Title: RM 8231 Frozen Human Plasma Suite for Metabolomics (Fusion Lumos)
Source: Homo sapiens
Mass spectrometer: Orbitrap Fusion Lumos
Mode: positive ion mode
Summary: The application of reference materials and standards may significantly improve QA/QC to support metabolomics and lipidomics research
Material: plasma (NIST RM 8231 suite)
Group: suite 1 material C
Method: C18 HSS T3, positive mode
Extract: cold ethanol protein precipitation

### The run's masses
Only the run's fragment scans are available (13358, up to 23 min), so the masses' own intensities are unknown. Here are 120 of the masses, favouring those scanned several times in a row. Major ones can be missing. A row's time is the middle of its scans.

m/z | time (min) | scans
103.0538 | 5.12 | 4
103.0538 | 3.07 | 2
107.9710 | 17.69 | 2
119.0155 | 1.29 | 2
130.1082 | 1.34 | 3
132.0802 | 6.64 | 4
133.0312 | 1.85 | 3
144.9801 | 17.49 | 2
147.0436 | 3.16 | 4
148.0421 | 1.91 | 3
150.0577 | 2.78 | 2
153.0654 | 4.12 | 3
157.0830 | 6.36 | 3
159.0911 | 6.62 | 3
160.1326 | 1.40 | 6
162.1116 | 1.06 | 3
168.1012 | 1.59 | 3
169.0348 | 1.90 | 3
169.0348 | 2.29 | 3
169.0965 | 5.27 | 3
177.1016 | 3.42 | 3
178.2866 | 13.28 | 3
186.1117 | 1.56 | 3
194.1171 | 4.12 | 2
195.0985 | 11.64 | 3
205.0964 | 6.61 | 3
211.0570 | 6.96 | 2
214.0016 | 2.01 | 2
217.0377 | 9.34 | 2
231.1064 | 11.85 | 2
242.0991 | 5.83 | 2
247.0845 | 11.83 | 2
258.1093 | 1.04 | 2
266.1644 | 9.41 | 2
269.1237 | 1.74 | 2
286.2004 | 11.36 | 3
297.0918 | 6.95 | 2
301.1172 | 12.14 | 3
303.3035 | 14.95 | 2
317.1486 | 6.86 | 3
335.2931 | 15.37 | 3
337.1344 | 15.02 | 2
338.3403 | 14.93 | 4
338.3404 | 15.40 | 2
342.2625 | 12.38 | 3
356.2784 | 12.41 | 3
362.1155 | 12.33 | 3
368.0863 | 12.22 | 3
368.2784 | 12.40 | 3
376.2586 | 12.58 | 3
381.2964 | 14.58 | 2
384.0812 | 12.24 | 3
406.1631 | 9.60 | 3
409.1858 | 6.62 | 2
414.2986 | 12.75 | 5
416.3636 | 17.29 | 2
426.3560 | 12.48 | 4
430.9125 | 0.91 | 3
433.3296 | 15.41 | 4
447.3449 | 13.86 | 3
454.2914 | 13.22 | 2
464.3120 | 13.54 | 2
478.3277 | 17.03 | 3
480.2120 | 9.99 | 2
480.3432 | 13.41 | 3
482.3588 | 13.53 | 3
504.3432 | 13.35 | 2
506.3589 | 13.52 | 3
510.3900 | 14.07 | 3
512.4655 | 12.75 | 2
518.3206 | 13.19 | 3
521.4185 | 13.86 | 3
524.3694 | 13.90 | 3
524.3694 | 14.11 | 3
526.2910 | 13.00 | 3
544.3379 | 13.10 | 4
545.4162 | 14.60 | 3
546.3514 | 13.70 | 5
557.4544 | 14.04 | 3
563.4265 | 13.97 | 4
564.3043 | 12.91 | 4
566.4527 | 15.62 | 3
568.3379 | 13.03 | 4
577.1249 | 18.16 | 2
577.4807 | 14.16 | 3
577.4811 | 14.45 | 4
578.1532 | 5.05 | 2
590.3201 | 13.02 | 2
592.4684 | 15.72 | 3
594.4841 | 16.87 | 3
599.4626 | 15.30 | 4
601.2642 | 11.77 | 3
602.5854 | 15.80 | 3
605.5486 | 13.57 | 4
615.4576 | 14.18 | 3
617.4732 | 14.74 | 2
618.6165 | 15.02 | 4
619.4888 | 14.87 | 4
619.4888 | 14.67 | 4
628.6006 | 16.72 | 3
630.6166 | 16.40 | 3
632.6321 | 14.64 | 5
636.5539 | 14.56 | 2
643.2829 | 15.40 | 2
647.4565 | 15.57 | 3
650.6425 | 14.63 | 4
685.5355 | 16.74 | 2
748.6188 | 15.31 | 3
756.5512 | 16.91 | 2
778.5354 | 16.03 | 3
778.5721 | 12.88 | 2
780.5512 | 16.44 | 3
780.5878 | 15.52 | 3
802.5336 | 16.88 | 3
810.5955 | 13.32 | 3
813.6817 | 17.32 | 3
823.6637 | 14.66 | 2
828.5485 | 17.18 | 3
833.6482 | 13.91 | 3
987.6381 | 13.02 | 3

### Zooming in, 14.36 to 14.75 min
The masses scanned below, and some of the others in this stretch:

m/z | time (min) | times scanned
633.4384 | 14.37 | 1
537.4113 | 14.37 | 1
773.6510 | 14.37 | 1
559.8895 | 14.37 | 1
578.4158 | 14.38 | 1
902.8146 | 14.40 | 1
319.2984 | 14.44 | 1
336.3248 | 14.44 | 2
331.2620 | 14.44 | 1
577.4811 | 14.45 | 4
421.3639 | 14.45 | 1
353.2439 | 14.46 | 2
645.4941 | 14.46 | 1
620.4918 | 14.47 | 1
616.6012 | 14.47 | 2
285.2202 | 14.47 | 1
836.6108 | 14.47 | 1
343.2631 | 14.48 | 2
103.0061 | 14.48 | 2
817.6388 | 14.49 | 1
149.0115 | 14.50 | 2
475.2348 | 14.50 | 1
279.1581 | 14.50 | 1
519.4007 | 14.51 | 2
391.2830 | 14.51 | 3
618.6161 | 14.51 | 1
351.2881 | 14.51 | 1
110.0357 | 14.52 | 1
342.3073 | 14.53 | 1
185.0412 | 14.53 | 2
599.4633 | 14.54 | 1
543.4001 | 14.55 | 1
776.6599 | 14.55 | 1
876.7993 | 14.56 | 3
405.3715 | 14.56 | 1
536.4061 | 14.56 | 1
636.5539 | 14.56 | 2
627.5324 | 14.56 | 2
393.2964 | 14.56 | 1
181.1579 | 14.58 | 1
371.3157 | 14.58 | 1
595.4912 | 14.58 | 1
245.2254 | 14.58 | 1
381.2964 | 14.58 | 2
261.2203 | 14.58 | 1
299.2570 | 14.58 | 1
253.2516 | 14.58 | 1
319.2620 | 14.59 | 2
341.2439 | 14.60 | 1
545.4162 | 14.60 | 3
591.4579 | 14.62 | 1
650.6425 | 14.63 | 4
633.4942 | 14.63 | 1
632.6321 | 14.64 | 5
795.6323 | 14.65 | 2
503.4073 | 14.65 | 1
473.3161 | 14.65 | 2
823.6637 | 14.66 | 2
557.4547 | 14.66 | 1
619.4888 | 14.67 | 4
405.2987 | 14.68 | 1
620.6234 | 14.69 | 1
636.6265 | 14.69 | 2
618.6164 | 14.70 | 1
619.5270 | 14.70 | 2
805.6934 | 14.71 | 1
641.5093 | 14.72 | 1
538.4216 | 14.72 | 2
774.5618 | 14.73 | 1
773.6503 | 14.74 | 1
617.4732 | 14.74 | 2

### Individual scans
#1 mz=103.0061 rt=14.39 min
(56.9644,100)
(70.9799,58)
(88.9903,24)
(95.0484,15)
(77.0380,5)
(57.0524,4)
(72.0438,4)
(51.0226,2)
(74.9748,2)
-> Reads as calcium adduct ion (CaC2H7O2+).

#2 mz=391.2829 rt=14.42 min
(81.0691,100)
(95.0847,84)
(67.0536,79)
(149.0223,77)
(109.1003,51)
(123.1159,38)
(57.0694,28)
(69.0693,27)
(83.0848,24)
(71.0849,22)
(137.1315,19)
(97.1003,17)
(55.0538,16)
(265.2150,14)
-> Composition C24H39O4+; not identified further.
Peak formulas, by exact mass: 265.2150: C17H29O2+; 149.0223: C8H5O3+; 137.1315: C10H17+; 123.1159: C9H15+; 109.1003: C8H13+; 97.1003: C7H13+; 95.0847: C7H11+; 83.0848: C6H11+; 81.0691: C6H9+; 71.0849: C5H11+; 69.0693: C5H9+; 67.0536: C5H7+; 57.0694: C4H9+; 55.0538: C4H7+

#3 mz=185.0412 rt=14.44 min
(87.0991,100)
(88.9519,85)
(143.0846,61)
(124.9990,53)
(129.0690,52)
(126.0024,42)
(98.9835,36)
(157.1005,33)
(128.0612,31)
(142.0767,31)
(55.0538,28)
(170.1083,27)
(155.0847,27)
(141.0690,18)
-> Tentative composition C6H10NaO5+. May be an in-source fragment. Much of the strong signal is not assigned to this ion.

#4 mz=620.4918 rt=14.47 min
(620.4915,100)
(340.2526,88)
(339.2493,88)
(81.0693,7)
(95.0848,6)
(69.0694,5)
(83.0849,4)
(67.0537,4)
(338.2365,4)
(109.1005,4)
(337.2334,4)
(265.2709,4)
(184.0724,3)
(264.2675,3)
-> Tentative composition C36H68NaO6+. The selected precursor is its M+1 isotope peak.

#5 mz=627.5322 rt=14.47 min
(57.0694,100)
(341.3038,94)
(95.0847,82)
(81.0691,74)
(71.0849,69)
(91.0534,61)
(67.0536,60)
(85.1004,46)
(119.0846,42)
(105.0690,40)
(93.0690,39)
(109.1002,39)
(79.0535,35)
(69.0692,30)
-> Tentative composition C41H71O4+.
Peak formulas, by exact mass: 341.3038: C21H41O3+; 119.0846: C9H11+; 109.1002: C8H13+; 105.0690: C8H9+; 95.0847: C7H11+; 93.0690: C7H9+; 91.0534: C7H7+; 85.1004: C6H13+; 81.0691: C6H9+; 79.0535: C6H7+; 71.0849: C5H11+; 69.0692: C5H9+; 67.0536: C5H7+; 57.0694: C4H9+

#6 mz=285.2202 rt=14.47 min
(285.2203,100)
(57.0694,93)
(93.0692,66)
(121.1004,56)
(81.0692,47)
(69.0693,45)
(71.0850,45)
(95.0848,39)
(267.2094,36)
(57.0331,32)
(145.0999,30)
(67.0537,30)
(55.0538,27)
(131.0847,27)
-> Composition C20H29O+; not identified further.
Peak formulas, by exact mass: 285.2203: precursor; 267.2094: C20H27+ (loss of H2O); 145.0999: C11H13+; 131.0847: C10H11+; 121.1004: C9H13+; 95.0848: C7H11+; 93.0692: C7H9+; 81.0692: C6H9+; 71.0850: C5H11+; 69.0693: C5H9+; 67.0537: C5H7+; 57.0694: C4H9+; 57.0331: C3H5O+; 55.0538: C4H7+

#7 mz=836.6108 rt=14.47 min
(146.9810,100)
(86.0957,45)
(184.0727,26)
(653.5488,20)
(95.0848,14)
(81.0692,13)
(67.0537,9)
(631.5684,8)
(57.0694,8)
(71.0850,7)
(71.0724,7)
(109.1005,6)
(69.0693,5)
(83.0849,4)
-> C46H88NNaO8P+; most likely C46H88NO8P as [M+Na]+. No structure assigned. Class: Glycerophospholipids.
Peak formulas, by exact mass: 146.9810: C2H5NaO4P+; 109.1005: C8H13+; 95.0848: C7H11+; 86.0957: C5H12N+; 83.0849: C6H11+; 81.0692: C6H9+; 71.0850: C5H11+; 69.0693: C5H9+; 67.0537: C5H7+; 57.0694: C4H9+

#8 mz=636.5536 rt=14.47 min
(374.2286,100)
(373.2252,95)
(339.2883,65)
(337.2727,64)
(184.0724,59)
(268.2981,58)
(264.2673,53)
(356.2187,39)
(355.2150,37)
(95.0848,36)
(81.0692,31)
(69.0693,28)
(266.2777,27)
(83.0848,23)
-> Formula only (level 4): ion C39H74NO5+; adduct uncertain.
Peak formulas, by exact mass: 268.2981: C18H38N+; 264.2673: C18H34N+; 95.0848: C7H11+; 83.0848: C6H11+; 81.0692: C6H9+; 69.0693: C5H9+

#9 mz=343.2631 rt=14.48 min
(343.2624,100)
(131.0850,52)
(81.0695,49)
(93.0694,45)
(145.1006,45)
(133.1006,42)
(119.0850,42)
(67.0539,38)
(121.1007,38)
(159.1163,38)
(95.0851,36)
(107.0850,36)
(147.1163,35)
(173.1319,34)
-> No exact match. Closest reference: FA 22:6 ([M+H]+ 329.2475), shifted by +14.0157 (+CH2). Formula C23H34O2, [M+H]+. Likely change: one more CH2 (methylated form or homolog). The link is tentative.
Peak formulas, by exact mass: 343.2624: precursor; 173.1319: C13H17+; 159.1163: C12H15+; 147.1163: C11H15+; 145.1006: C11H13+; 133.1006: C10H13+; 131.0850: C10H11+; 121.1007: C9H13+; 119.0850: C9H11+; 107.0850: C8H11+; 95.0851: C7H11+; 93.0694: C7H9+; 81.0695: C6H9+; 67.0539: C5H7+

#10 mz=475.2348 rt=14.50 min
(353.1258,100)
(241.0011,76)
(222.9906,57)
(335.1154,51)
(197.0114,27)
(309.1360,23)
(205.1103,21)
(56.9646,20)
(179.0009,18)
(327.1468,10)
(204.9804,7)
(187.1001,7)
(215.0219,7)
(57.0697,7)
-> Small ions: 57.0697 C4H9+.

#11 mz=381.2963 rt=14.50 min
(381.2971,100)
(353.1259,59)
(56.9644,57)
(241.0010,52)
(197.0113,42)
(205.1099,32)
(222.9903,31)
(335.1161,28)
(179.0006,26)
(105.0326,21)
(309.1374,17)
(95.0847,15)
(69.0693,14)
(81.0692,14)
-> Composition C21H42NaO4+; not identified further. Another ion of the same compound would help confirm this. Much of the strong signal is not assigned to this ion.

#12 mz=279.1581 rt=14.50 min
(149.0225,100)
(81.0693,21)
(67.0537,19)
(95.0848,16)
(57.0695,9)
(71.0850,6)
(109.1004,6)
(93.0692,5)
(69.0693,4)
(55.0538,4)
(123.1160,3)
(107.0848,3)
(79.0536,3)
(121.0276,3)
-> C16H23O4+; most likely C16H22O4 as [M+H]+. No structure assigned. Class: Benzene and substituted derivatives.
Peak formulas, by exact mass: 149.0225: C8H5O3+; 109.1004: C8H13+; 95.0848: C7H11+; 93.0692: C7H9+; 81.0693: C6H9+; 71.0850: C5H11+; 69.0693: C5H9+; 67.0537: C5H7+; 57.0695: C4H9+

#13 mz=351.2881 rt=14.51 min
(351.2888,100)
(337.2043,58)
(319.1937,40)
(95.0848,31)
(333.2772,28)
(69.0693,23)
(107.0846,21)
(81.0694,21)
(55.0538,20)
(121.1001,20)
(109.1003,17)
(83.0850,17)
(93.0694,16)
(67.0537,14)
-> Composition C22H39O3+; not identified further.
Peak formulas, by exact mass: 351.2888: precursor; 333.2772: C22H37O2+ (loss of H2O); 121.1001: C9H13+; 109.1003: C8H13+; 107.0846: C8H11+; 95.0848: C7H11+; 93.0694: C7H9+; 83.0850: C6H11+; 81.0694: C6H9+; 69.0693: C5H9+; 67.0537: C5H7+; 55.0538: C4H7+

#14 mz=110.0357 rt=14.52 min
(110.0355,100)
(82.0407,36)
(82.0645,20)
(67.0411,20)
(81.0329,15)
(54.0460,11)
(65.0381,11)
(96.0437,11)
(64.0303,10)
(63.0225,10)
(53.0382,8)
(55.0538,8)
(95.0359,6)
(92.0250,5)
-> Neutral losses: H2O to 92.0250, CO to 82.0407, CH2O2 to 64.0303. Small ions: 81.0329 C5H5O+, 65.0381 C5H5+, 63.0225 C5H3+, 53.0382 C4H5+.

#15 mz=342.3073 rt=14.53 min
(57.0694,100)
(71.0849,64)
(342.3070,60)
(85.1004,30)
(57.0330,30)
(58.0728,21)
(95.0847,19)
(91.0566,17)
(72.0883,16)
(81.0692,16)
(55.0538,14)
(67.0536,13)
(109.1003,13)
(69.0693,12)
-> Likely the lipid MG 18:0 (C21H42O4, [M+H-H2O]+). The selected precursor is its M+1 isotope peak.

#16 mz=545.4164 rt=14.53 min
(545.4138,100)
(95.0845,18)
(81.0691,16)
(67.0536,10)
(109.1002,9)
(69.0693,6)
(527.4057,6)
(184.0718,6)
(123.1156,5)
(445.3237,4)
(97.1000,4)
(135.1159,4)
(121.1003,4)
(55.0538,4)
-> Small ions: 135.1159 C10H15+, 123.1156 C9H15+, 121.1003 C9H13+, 109.1002 C8H13+, 97.1000 C7H13+, 95.0845 C7H11+, 81.0691 C6H9+, 69.0693 C5H9+, 67.0536 C5H7+, 55.0538 C4H7+.

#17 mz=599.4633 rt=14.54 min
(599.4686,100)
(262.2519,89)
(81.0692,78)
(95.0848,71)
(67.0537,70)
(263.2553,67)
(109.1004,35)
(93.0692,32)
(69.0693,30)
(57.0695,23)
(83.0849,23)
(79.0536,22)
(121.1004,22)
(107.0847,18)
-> Small ions: 121.1004 C9H13+, 109.1004 C8H13+, 107.0847 C8H11+, 95.0848 C7H11+, 93.0692 C7H9+, 83.0849 C6H11+, 81.0692 C6H9+, 79.0536 C6H7+, 69.0693 C5H9+, 67.0537 C5H7+, 57.0695 C4H9+.

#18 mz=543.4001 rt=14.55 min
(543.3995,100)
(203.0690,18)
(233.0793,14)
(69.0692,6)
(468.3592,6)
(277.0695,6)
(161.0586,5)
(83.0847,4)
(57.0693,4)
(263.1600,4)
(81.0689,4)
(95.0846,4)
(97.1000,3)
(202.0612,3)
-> Small ions: 97.1000 C7H13+, 95.0846 C7H11+, 83.0847 C6H11+, 81.0689 C6H9+, 69.0692 C5H9+, 57.0693 C4H9+. Tentative formulas, best first: C32H56NaO5+ 0.11.

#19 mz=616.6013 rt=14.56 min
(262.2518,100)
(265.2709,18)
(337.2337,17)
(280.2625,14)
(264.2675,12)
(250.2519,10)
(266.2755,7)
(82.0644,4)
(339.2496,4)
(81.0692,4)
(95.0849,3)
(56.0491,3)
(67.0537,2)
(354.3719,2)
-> C41H78NO2+; most likely C41H79NO3 as [M+H-H2O]+. No structure assigned. Class: Fatty Acyls.
Peak formulas, by exact mass: 280.2625: C18H34NO+; 264.2675: C18H34N+; 262.2518: C18H32N+; 250.2519: C17H32N+; 82.0644: C5H8N+

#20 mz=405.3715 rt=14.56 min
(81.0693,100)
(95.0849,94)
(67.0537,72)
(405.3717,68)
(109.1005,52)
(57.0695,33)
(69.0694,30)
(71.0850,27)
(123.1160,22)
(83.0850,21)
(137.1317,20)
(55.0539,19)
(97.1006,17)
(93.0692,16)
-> Composition C27H49O2+; not identified further. Class: Fatty Acyls.
Peak formulas, by exact mass: 405.3717: precursor; 137.1317: C10H17+; 123.1160: C9H15+; 109.1005: C8H13+; 97.1006: C7H13+; 95.0849: C7H11+; 93.0692: C7H9+; 83.0850: C6H11+; 81.0693: C6H9+; 71.0850: C5H11+; 69.0694: C5H9+; 67.0537: C5H7+; 57.0695: C4H9+; 55.0539: C4H7+

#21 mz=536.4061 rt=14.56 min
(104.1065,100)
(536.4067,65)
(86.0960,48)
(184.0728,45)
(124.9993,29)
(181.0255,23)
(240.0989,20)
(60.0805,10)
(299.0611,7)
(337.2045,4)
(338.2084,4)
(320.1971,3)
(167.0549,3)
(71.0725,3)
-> A weak lead: LPC O-20:1, C28H58NO6P, [M+H]+.
Peak formulas, by exact mass: 536.4067: precursor; 184.0728: C5H15NO4P+; 181.0255: C5H10O5P+; 124.9993: C2H6O4P+; 104.1065: C5H14NO+; 86.0960: C5H12N+; 60.0805: C3H10N+

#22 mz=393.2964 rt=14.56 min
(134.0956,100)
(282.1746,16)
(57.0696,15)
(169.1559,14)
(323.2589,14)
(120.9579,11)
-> Composition C22H42NaO4+; not identified further. Another ion of the same compound would help confirm this. Much of the strong signal is not assigned to this ion.

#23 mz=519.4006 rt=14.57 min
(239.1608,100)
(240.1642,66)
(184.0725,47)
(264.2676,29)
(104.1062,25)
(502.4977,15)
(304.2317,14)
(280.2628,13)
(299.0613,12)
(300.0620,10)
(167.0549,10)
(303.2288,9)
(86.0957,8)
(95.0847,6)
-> Reads as siloxane background ion. This scan alone may not settle the call.

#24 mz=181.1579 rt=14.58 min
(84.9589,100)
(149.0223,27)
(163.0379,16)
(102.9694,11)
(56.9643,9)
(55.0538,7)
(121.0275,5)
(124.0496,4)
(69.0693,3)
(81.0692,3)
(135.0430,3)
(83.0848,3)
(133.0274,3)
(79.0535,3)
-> Tentative composition C12H21O+. Another ion of the same compound would help confirm this. Much of the strong signal is not assigned to this ion.

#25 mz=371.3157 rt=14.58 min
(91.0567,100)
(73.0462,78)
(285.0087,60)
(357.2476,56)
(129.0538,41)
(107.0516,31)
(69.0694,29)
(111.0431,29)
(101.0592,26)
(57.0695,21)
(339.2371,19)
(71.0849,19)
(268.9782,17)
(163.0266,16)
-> Composition C22H43O4+; not identified further. Much of the strong signal is not assigned to this ion.

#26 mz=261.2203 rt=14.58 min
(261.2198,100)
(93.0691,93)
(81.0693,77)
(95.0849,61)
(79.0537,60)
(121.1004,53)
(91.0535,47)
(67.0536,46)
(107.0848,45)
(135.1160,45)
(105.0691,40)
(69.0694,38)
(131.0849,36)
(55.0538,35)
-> Composition C18H29O+; not identified further.
Peak formulas, by exact mass: 261.2198: precursor; 135.1160: C10H15+; 131.0849: C10H11+; 121.1004: C9H13+; 107.0848: C8H11+; 105.0691: C8H9+; 95.0849: C7H11+; 93.0691: C7H9+; 91.0535: C7H7+; 81.0693: C6H9+; 79.0537: C6H7+; 69.0694: C5H9+; 67.0536: C5H7+; 55.0538: C4H7+

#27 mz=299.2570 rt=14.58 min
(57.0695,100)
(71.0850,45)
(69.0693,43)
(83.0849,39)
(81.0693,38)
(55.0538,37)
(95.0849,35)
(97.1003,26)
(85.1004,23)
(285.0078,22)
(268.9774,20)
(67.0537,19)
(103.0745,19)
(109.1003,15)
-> Composition C18H35O3+; not identified further.
Peak formulas, by exact mass: 109.1003: C8H13+; 103.0745: C5H11O2+; 97.1003: C7H13+; 95.0849: C7H11+; 85.1004: C6H13+; 83.0849: C6H11+; 81.0693: C6H9+; 71.0850: C5H11+; 69.0693: C5H9+; 67.0537: C5H7+; 57.0695: C4H9+; 55.0538: C4H7+

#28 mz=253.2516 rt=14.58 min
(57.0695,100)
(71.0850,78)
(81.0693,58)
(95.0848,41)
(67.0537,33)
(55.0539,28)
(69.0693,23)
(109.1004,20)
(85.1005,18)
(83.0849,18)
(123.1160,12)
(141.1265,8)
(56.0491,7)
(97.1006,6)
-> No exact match. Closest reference: stearic acid, CCCCCCCCCCCCCCCCCC(=O)O ([M+H-H2O]+ 267.2682), shifted by -14.0157 (-CH2). That gives C17H33O+. The link is tentative.
Peak formulas, by exact mass: 123.1160: C9H15+; 109.1004: C8H13+; 97.1006: C7H13+; 95.0848: C7H11+; 85.1005: C6H13+; 83.0849: C6H11+; 81.0693: C6H9+; 71.0850: C5H11+; 69.0693: C5H9+; 67.0537: C5H7+; 57.0695: C4H9+; 55.0539: C4H7+

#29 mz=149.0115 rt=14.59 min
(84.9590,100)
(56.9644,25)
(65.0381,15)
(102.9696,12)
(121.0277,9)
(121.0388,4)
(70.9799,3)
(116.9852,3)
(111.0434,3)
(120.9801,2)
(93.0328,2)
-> Reads as calcium adduct ion (CaC3H9O4+). This scan alone may not settle the call.

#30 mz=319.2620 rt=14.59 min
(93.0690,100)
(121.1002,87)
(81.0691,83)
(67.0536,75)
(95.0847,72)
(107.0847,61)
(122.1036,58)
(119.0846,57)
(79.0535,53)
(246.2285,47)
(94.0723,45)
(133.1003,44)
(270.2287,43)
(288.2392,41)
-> Composition C21H35O2+; not identified further.
Candidates for C21H34O2 [M+H]+, with the chance of each: Methasterone, CC1CC2(C)C(CCC3C2CCC2(C)C3CCC2(C)O)CC1=O 0.07; 5alpha-pregnan-20beta-ol-3-one, CC(O)C1CCC2C3CCC4CC(=O)CCC4(C)C3CCC12C 0.05; other 0.88
Peak formulas, by exact mass: 133.1003: C10H13+; 121.1002: C9H13+; 119.0846: C9H11+; 107.0847: C8H11+; 95.0847: C7H11+; 93.0690: C7H9+; 81.0691: C6H9+; 79.0535: C6H7+; 67.0536: C5H7+

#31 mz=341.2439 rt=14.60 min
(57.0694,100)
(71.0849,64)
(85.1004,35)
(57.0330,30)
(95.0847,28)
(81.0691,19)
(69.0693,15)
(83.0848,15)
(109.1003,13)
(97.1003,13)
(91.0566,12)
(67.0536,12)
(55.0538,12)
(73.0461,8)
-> Composition C21H34NaO2+; not identified further. Another ion of the same compound would help confirm this.
Peak formulas, by exact mass: 109.1003: C8H13+; 97.1003: C7H13+; 95.0847: C7H11+; 85.1004: C6H13+; 83.0848: C6H11+; 81.0691: C6H9+; 71.0849: C5H11+; 69.0693: C5H9+; 67.0536: C5H7+; 57.0694: C4H9+; 57.0330: C3H5O+; 55.0538: C4H7+

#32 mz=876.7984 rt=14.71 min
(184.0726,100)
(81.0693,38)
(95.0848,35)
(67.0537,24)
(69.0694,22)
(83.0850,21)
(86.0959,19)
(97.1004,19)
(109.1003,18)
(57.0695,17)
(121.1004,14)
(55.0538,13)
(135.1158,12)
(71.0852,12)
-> Small ions: 135.1158 C10H15+, 121.1004 C9H13+, 109.1003 C8H13+, 97.1004 C7H13+, 95.0848 C7H11+, 86.0959 C5H12N+, 83.0850 C6H11+, 81.0693 C6H9+, 71.0852 C5H11+, 69.0694 C5H9+, 67.0537 C5H7+, 57.0695 C4H9+, 55.0538 C4H7+.

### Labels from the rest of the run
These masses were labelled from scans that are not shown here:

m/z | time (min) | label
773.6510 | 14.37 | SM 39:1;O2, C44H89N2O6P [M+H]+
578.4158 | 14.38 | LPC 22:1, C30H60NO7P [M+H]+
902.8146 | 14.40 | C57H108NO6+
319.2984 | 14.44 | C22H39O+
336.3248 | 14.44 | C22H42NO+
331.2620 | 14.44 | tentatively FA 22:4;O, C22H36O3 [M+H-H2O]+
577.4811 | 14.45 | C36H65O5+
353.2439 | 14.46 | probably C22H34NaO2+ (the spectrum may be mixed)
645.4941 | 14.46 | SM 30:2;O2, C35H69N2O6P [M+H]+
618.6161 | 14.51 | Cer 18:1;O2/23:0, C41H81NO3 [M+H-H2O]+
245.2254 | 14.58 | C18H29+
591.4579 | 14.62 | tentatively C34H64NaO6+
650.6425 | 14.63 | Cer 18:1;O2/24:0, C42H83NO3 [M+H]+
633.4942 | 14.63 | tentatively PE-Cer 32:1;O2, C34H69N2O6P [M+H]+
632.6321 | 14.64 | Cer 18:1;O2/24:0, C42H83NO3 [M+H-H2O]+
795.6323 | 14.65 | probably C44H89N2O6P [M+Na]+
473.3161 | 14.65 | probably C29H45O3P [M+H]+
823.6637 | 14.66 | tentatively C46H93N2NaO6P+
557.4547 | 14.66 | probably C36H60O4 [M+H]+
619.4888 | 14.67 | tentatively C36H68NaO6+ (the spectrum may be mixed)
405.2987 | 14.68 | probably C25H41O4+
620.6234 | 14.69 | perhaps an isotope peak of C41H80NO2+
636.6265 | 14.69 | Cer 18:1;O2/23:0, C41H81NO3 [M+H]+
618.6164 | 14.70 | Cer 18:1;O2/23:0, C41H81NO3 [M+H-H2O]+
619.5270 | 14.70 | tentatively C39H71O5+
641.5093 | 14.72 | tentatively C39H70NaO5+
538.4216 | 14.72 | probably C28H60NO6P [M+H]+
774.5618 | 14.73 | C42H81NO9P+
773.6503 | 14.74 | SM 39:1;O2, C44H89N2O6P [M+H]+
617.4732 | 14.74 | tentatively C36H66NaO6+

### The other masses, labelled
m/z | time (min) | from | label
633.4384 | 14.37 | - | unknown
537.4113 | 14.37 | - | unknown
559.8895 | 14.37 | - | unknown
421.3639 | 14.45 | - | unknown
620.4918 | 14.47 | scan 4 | perhaps an isotope peak of C36H68NaO6+
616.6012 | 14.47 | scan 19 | probably C41H79NO3 [M+H-H2O]+
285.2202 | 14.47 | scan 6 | C20H29O+
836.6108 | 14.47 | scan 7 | probably C46H88NO8P [M+Na]+
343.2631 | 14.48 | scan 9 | probably C23H34O2 [M+H]+
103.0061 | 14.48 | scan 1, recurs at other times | probably a calcium adduct ion (perhaps background, or a peak's tail)
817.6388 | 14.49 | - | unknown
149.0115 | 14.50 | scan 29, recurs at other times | probably a calcium adduct ion (perhaps background, or a peak's tail)
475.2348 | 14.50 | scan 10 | unknown
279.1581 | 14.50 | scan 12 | probably C16H22O4 [M+H]+
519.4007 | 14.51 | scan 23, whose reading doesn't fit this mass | unknown
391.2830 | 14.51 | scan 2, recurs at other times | C24H39O4+ (perhaps background, or a peak's tail)
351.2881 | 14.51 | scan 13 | C22H39O3+
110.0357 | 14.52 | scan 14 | unknown
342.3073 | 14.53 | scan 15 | perhaps an isotope peak of C21H41O3+
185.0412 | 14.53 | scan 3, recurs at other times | tentatively C6H10NaO5+ (the spectrum may be mixed) (perhaps background, or a peak's tail)
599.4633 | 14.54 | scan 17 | unknown
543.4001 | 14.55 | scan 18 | unknown
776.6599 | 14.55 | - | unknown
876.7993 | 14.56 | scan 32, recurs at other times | unknown (perhaps background, or a peak's tail)
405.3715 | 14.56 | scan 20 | C27H49O2+
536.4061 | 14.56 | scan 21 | tentatively LPC O-20:1, C28H58NO6P [M+H]+
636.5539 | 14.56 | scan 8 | C39H74NO5+
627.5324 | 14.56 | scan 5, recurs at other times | tentatively C41H71O4+ (perhaps background, or a peak's tail)
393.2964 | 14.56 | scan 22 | probably C22H42NaO4+ (the spectrum may be mixed)
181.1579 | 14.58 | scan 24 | tentatively C12H21O+ (the spectrum may be mixed)
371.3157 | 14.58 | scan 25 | probably C22H43O4+ (the spectrum may be mixed)
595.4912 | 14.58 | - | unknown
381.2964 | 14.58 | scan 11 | probably C21H42NaO4+ (the spectrum may be mixed)
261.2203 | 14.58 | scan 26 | C18H29O+
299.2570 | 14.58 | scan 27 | C18H35O3+
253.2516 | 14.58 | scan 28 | C17H33O+
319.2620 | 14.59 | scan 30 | C21H35O2+
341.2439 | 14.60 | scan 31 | probably C21H34NaO2+
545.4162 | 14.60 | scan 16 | unknown
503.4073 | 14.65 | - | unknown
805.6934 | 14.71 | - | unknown